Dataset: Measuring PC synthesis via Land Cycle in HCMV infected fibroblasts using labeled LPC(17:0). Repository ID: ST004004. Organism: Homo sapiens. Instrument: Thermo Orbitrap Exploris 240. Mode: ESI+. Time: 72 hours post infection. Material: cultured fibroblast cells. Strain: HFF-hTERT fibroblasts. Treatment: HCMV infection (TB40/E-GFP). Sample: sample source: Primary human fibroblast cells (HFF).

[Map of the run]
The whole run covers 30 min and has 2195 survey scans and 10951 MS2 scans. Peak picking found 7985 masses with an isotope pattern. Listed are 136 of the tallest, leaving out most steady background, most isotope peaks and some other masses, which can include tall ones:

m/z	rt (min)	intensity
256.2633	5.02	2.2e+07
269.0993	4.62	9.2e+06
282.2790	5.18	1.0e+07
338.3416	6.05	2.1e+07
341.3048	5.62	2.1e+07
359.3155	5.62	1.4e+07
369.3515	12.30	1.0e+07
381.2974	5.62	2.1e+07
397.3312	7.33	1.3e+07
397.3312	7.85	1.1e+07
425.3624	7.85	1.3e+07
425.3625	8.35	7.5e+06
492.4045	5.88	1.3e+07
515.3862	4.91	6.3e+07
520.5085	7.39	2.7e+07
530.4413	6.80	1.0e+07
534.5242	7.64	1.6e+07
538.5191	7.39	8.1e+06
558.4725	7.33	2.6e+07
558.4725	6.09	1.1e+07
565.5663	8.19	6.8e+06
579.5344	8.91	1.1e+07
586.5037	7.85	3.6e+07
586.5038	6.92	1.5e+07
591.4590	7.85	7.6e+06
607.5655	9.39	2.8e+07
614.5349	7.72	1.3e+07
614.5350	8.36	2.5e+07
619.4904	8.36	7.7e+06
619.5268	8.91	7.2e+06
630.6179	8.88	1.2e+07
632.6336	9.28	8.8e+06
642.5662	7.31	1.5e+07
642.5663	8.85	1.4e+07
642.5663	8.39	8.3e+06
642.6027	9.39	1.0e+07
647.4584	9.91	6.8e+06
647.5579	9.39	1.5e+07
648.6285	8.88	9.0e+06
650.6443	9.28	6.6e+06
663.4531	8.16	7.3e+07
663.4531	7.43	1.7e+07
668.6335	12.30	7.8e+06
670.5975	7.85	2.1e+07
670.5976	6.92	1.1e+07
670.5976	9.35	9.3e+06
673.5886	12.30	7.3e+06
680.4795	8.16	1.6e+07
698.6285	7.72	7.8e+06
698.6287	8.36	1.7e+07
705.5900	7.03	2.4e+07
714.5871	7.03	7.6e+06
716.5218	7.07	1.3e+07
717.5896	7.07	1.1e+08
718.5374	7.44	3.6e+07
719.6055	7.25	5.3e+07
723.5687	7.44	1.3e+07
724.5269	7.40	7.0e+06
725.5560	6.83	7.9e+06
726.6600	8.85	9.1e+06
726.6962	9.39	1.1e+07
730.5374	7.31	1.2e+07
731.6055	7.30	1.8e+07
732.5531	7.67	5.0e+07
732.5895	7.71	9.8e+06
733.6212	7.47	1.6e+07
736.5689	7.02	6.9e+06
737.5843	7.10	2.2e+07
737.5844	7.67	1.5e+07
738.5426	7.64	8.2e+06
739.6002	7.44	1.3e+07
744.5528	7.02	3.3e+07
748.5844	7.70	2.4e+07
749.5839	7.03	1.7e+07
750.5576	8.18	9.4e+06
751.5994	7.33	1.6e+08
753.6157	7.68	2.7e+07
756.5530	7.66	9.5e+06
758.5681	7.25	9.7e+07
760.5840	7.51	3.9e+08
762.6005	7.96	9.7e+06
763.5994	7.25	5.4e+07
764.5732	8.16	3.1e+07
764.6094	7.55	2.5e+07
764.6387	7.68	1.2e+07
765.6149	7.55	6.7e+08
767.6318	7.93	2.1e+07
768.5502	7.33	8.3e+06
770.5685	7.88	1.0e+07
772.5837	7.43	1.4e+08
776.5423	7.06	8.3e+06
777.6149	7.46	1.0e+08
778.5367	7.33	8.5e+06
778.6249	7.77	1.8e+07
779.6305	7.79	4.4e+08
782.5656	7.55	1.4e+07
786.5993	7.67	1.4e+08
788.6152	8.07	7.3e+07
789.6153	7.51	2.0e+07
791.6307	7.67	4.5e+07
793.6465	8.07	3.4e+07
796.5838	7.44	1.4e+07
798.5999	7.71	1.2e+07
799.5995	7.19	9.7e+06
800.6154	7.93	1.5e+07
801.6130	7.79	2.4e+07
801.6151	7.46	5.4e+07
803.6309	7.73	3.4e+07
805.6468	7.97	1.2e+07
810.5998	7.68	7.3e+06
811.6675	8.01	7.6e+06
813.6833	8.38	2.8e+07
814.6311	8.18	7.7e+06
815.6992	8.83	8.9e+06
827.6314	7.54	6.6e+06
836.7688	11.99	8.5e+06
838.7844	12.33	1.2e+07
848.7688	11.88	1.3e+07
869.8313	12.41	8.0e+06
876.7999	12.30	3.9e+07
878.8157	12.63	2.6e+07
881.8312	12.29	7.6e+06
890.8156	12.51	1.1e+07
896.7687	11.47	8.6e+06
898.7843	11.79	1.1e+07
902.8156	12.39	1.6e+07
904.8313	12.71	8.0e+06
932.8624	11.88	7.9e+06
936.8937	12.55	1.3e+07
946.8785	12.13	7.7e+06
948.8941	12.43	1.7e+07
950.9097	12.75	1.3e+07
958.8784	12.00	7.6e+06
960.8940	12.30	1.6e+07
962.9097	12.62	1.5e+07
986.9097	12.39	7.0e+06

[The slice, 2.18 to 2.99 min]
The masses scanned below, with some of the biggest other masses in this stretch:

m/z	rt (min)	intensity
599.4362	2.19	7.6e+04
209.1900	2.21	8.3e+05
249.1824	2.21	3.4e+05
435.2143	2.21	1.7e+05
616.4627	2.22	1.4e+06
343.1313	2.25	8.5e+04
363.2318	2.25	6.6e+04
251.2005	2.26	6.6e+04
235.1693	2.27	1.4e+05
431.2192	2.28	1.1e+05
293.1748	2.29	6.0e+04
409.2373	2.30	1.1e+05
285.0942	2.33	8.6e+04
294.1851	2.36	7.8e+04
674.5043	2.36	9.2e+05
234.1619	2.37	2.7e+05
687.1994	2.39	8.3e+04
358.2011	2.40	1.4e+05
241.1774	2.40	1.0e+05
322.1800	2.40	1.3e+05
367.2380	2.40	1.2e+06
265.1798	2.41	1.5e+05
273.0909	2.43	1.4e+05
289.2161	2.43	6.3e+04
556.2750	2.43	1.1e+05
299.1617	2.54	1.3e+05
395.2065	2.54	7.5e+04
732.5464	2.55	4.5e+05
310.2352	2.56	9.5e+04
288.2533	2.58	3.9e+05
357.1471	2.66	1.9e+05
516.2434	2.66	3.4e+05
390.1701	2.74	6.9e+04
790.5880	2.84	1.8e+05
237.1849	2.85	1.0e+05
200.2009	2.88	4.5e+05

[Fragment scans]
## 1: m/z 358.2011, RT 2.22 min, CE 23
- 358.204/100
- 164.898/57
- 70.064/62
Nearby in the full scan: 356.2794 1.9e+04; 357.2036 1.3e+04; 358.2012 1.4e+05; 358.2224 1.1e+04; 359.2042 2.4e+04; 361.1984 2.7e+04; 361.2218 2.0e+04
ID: Best ion formula, uncertain: C21H28NO4+. A better scan would help confirm this. (p = 0.83).
Chance of each structure for C21H27NO4 [M+H]+: Nalbuphine, Oc1ccc2c3c1OC1C(O)CCC4(O)C(C2)N(CC2CCC2)CCC314 13% | something else 87%
Peaks: 70.064 = C4H8N+ | 358.204 = C21H28NO4+ precursor

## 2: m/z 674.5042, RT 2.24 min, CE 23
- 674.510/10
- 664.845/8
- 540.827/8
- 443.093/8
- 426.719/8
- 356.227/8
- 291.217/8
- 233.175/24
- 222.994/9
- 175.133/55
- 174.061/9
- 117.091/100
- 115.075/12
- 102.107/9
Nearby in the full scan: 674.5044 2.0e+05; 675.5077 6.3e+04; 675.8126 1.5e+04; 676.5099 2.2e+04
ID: Tentatively PPG (11), CC(O)COC(C)COC(C)COC(C)COC(C)COC(C)COC(C)COC(C)COC(C)COC(C)COC(C)CO (C33H68O12, [M+NH4]+). (p = 0.68). Likely class: Organooxygen compounds.
Chance of each structure for C33H68O12 [M+NH4]+: PPG (11), CC(O)COC(C)COC(C)COC(C)COC(C)COC(C)COC(C)COC(C)COC(C)COC(C)COC(C)CO 68% | something else 32%
Peaks: 115.075 = C6H11O2+ | 117.091 = C6H13O2+ | 175.133 = C9H19O3+ | 233.175 = C12H25O4+ | 291.217 = C15H31O5+ | 356.227 = C15H34NO8+ | 674.510 = C33H72NO12+ precursor

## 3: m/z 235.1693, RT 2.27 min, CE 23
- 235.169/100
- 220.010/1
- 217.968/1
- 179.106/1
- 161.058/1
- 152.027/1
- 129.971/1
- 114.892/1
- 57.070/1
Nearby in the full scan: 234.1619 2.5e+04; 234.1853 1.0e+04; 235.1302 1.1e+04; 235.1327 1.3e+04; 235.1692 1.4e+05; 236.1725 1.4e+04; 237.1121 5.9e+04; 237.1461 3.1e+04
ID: Tentatively 3,5-Ditert-butyl-4-hydroxybenzaldehyde, CC(C)(C)c1cc(C=O)cc(C(C)(C)C)c1O (C15H22O2, [M+H]+).

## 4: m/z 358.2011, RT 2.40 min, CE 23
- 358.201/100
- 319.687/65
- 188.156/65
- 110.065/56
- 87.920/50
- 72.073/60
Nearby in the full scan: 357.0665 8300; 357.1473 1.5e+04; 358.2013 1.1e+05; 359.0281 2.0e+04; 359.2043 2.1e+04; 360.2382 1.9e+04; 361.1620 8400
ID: Best ion formula, uncertain: C21H28NO4+. A better scan would help confirm this.

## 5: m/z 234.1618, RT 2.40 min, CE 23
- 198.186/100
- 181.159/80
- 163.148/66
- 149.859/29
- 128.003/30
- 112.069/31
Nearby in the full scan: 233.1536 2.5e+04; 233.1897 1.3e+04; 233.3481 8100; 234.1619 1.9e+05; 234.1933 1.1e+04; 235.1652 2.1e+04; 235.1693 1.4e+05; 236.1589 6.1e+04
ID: Best ion formula, uncertain: C12H25ClNO+. A better scan would help confirm this.

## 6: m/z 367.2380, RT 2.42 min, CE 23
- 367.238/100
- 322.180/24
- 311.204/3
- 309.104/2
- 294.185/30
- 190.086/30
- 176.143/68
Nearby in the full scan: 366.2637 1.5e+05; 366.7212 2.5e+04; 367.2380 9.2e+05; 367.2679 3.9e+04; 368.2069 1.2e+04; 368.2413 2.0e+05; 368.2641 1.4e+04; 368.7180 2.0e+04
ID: [M+H]+ of C23H30N2O2: 2-Benzyl-2-dimethylamino-1-(4-morpholinophenyl)-1-butanone, CCC(Cc1ccccc1)(C(=O)c1ccc(N2CCOCC2)cc1)N(C)C. (p = 0.93). Likely class: Oxazinanes.
Chance of each structure for C23H30N2O2 [M+H]+: 2-Benzyl-2-dimethylamino-1-(4-morpholinophenyl)-1-butanone, CCC(Cc1ccccc1)(C(=O)c1ccc(N2CCOCC2)cc1)N(C)C 93% | something else 7%
Peaks: 176.143 = C12H18N+ (*C(CC)(Cc1ccccc1)N(C)C) | 190.086 = C11H12NO2+ (*C(=O)c1ccc(N2CCOCC2)cc1) | 294.185 = C20H24NO+ (loss of C3H7NO) | 322.180 = C21H24NO2+ (loss of C2H7N) | 367.238 = C23H31N2O2+ precursor

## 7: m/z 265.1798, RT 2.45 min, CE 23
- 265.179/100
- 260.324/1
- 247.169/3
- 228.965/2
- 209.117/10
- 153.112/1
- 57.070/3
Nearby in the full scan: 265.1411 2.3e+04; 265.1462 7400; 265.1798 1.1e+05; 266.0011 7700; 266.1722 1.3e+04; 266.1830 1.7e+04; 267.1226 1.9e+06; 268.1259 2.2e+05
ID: The ion is C16H25O3+. (p = 0.99).
Peaks: 57.070 = C4H9+ | 209.117 = C12H17O3+ (loss of C4H8) | 247.169 = C16H23O2+ (loss of H2O) | 265.179 = C16H25O3+ precursor

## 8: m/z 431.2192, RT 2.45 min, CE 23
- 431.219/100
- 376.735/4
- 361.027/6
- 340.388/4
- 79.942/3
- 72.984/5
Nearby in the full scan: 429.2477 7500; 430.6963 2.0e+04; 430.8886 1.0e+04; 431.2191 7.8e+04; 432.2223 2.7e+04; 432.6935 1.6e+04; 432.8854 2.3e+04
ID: Best ion formula, uncertain: C26H32NaO4+. This ion alone may not settle the call.

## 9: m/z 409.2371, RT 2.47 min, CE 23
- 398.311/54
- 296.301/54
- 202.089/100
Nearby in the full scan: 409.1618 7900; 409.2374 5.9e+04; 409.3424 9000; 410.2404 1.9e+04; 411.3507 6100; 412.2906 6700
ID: Best ion formula, uncertain: C26H33O4+. A better scan would help confirm this.

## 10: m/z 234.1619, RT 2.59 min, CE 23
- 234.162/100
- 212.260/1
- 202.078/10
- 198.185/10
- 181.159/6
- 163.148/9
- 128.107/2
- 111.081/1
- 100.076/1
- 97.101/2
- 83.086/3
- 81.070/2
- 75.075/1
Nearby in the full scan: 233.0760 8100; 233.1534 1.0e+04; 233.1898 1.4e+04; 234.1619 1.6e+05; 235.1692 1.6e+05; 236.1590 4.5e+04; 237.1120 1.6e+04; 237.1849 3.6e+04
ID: Best ion formula, uncertain: C12H25ClNO+. A better scan would help confirm this.

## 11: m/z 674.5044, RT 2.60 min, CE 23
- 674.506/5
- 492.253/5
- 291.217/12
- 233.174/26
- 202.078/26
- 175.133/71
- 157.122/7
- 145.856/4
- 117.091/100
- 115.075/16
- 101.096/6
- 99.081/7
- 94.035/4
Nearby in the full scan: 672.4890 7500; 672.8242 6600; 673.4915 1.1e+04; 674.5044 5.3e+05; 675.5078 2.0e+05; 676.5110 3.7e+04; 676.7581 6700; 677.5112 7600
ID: Tentatively PPG (11), CC(O)COC(C)COC(C)COC(C)COC(C)COC(C)COC(C)COC(C)COC(C)COC(C)COC(C)CO (C33H68O12, [M+NH4]+). (p = 0.70). Likely class: Organooxygen compounds.
Chance of each structure for C33H68O12 [M+NH4]+: PPG (11), CC(O)COC(C)COC(C)COC(C)COC(C)COC(C)COC(C)COC(C)COC(C)COC(C)COC(C)CO 70% | something else 30%
Peaks: 99.081 = C6H11O+ | 101.096 = C6H13O+ | 115.075 = C6H11O2+ | 117.091 = C6H13O2+ | 157.122 = C9H17O2+ | 175.133 = C9H19O3+ | 202.078 = C16H10+• | 233.174 = C12H25O4+ | 291.217 = C15H31O5+ | 674.506 = C33H72NO12+ precursor

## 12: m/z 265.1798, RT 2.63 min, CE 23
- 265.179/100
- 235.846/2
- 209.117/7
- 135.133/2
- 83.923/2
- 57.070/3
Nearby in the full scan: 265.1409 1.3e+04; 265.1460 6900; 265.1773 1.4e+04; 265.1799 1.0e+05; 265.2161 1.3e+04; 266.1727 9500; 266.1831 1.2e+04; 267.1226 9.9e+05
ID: Best ion formula, uncertain: C16H25O3+. (p = 0.89).
Chance of each structure for C16H24O3 [M+H]+: Methyl 3,5-di-tert-butyl-4-hydroxybenzoate, COC(=O)c1cc(C(C)(C)C)c(O)c(C(C)(C)C)c1 28% | (2,4-ditert-butylphenyl) methyl carbonate, COC(=O)Oc1ccc(C(C)(C)C)cc1C(C)(C)C 6% | something else 66%
Peaks: 57.070 = C4H9+ | 209.117 = C12H17O3+ (loss of C4H8) | 265.179 = C16H25O3+ precursor

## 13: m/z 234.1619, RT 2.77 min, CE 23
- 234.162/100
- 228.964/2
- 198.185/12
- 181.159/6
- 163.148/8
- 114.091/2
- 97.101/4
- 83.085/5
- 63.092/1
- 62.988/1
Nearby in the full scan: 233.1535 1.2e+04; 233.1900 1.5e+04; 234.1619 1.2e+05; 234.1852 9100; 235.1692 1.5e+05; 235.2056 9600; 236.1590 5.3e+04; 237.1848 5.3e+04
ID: Losses from the precursor: HCl to 198.185. Ranked ion formulas (unconfirmed): C12H25ClNO+, score 0.13.

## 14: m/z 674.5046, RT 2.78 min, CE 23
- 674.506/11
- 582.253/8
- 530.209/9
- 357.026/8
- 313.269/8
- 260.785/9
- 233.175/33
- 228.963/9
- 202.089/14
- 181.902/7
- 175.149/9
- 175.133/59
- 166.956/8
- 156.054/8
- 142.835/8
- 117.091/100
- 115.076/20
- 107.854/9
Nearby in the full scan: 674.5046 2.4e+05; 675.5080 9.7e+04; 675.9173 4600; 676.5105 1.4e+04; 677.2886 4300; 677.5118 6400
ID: Tentatively PPG (11), CC(O)COC(C)COC(C)COC(C)COC(C)COC(C)COC(C)COC(C)COC(C)COC(C)COC(C)CO (C33H68O12, [M+NH4]+). (p = 0.67). Likely class: Organooxygen compounds.
Chance of each structure for C33H68O12 [M+NH4]+: PPG (11), CC(O)COC(C)COC(C)COC(C)COC(C)COC(C)COC(C)COC(C)COC(C)COC(C)COC(C)CO 67% | something else 33%
Peaks: 115.076 = C6H11O2+ | 117.091 = C6H13O2+ | 175.133 = C9H19O3+ | 175.149 = C13H19+ | 233.175 = C12H25O4+ | 674.506 = C33H72NO12+ precursor

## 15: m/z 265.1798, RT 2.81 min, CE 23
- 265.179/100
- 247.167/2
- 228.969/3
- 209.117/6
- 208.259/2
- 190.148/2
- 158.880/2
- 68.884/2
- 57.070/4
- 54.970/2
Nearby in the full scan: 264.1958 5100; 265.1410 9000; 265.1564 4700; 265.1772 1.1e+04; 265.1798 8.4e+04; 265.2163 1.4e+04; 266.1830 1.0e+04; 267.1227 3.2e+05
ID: Best ion formula, uncertain: C16H25O3+.

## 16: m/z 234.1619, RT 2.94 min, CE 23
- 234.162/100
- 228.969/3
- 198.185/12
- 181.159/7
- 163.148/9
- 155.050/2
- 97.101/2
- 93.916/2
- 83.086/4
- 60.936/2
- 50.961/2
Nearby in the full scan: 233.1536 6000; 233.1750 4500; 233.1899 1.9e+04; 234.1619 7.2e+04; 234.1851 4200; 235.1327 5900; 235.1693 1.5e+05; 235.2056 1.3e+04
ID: Losses from the precursor: HCl to 198.185. Ranked ion formulas (unconfirmed): C12H25ClNO+, score 0.08.

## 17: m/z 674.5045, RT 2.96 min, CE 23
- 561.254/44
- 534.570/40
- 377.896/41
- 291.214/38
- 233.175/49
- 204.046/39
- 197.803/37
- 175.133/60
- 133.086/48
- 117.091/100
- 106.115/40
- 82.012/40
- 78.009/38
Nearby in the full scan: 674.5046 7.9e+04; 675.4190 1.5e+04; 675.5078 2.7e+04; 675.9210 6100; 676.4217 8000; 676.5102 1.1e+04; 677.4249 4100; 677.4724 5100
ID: The ion is C33H72NO12+. A better scan would help confirm this.

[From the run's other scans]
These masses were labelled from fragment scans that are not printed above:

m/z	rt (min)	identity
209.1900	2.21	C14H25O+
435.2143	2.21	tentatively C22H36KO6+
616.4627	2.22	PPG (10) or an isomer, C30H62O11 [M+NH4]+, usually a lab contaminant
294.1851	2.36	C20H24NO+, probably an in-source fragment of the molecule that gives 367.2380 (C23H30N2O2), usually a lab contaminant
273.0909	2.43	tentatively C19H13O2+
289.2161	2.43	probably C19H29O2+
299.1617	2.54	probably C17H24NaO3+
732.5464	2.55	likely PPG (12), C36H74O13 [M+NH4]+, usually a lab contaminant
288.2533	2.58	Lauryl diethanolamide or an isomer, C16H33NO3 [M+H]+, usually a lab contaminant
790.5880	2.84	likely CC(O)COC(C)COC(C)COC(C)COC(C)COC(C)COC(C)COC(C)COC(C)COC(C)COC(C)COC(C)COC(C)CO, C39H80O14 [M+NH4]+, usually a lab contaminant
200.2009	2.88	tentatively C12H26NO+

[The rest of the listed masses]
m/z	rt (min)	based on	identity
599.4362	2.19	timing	probably [M+H]+ of the molecule that gives 616.4627 (PPG (10) or an isomer), usually a lab contaminant
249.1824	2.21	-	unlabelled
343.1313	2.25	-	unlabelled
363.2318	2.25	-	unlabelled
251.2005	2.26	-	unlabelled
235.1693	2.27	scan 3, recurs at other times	tentatively 3,5-Ditert-butyl-4-hydroxybenzaldehyde, C15H22O2 [M+H]+, usually a lab contaminant (perhaps background, or a peak's tail)
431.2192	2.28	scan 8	tentatively C26H32NaO4+
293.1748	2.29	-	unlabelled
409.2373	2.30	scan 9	tentatively C26H33O4+
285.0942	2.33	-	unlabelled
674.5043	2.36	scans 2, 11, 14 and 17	tentatively PPG (11), C33H68O12 [M+NH4]+, usually a lab contaminant
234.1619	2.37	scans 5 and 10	tentatively C12H25ClNO+
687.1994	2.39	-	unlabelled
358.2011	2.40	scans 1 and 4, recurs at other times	tentatively C21H28NO4+ (perhaps background, or a peak's tail)
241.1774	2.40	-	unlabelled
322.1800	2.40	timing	probably an in-source fragment of the molecule that gives 367.2380 (C23H30N2O2), usually a lab contaminant
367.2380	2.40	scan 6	2-Benzyl-2-dimethylamino-1-(4-morpholinophenyl)-1-butanone, C23H30N2O2 [M+H]+, usually a lab contaminant
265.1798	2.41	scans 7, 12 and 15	C16H25O3+
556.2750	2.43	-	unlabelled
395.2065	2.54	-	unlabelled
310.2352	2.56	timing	probably [M+Na]+ of the molecule that gives 288.2533 (Lauryl diethanolamide or an isomer), usually a lab contaminant
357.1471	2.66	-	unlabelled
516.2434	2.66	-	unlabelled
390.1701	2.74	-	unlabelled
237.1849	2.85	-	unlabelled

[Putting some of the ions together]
- At 2.22 min, 2 masses probably come from one molecule, PPG (10) or an isomer (C30H62O11), usually a lab contaminant: 616.4627 [M+NH4]+ and 599.4362 [M+H]+.
- At 2.40 min, 3 masses probably come from one molecule, 2-Benzyl-2-dimethylamino-1-(4-morpholinophenyl)-1-butanone (C23H30N2O2), usually a lab contaminant: 367.2380 [M+H]+, 294.1851 fragment and 322.1800 fragment.
- At 2.58 min, 2 masses probably come from one molecule, Lauryl diethanolamide or an isomer (C16H33NO3), usually a lab contaminant: 288.2533 [M+H]+ and 310.2352 [M+Na]+.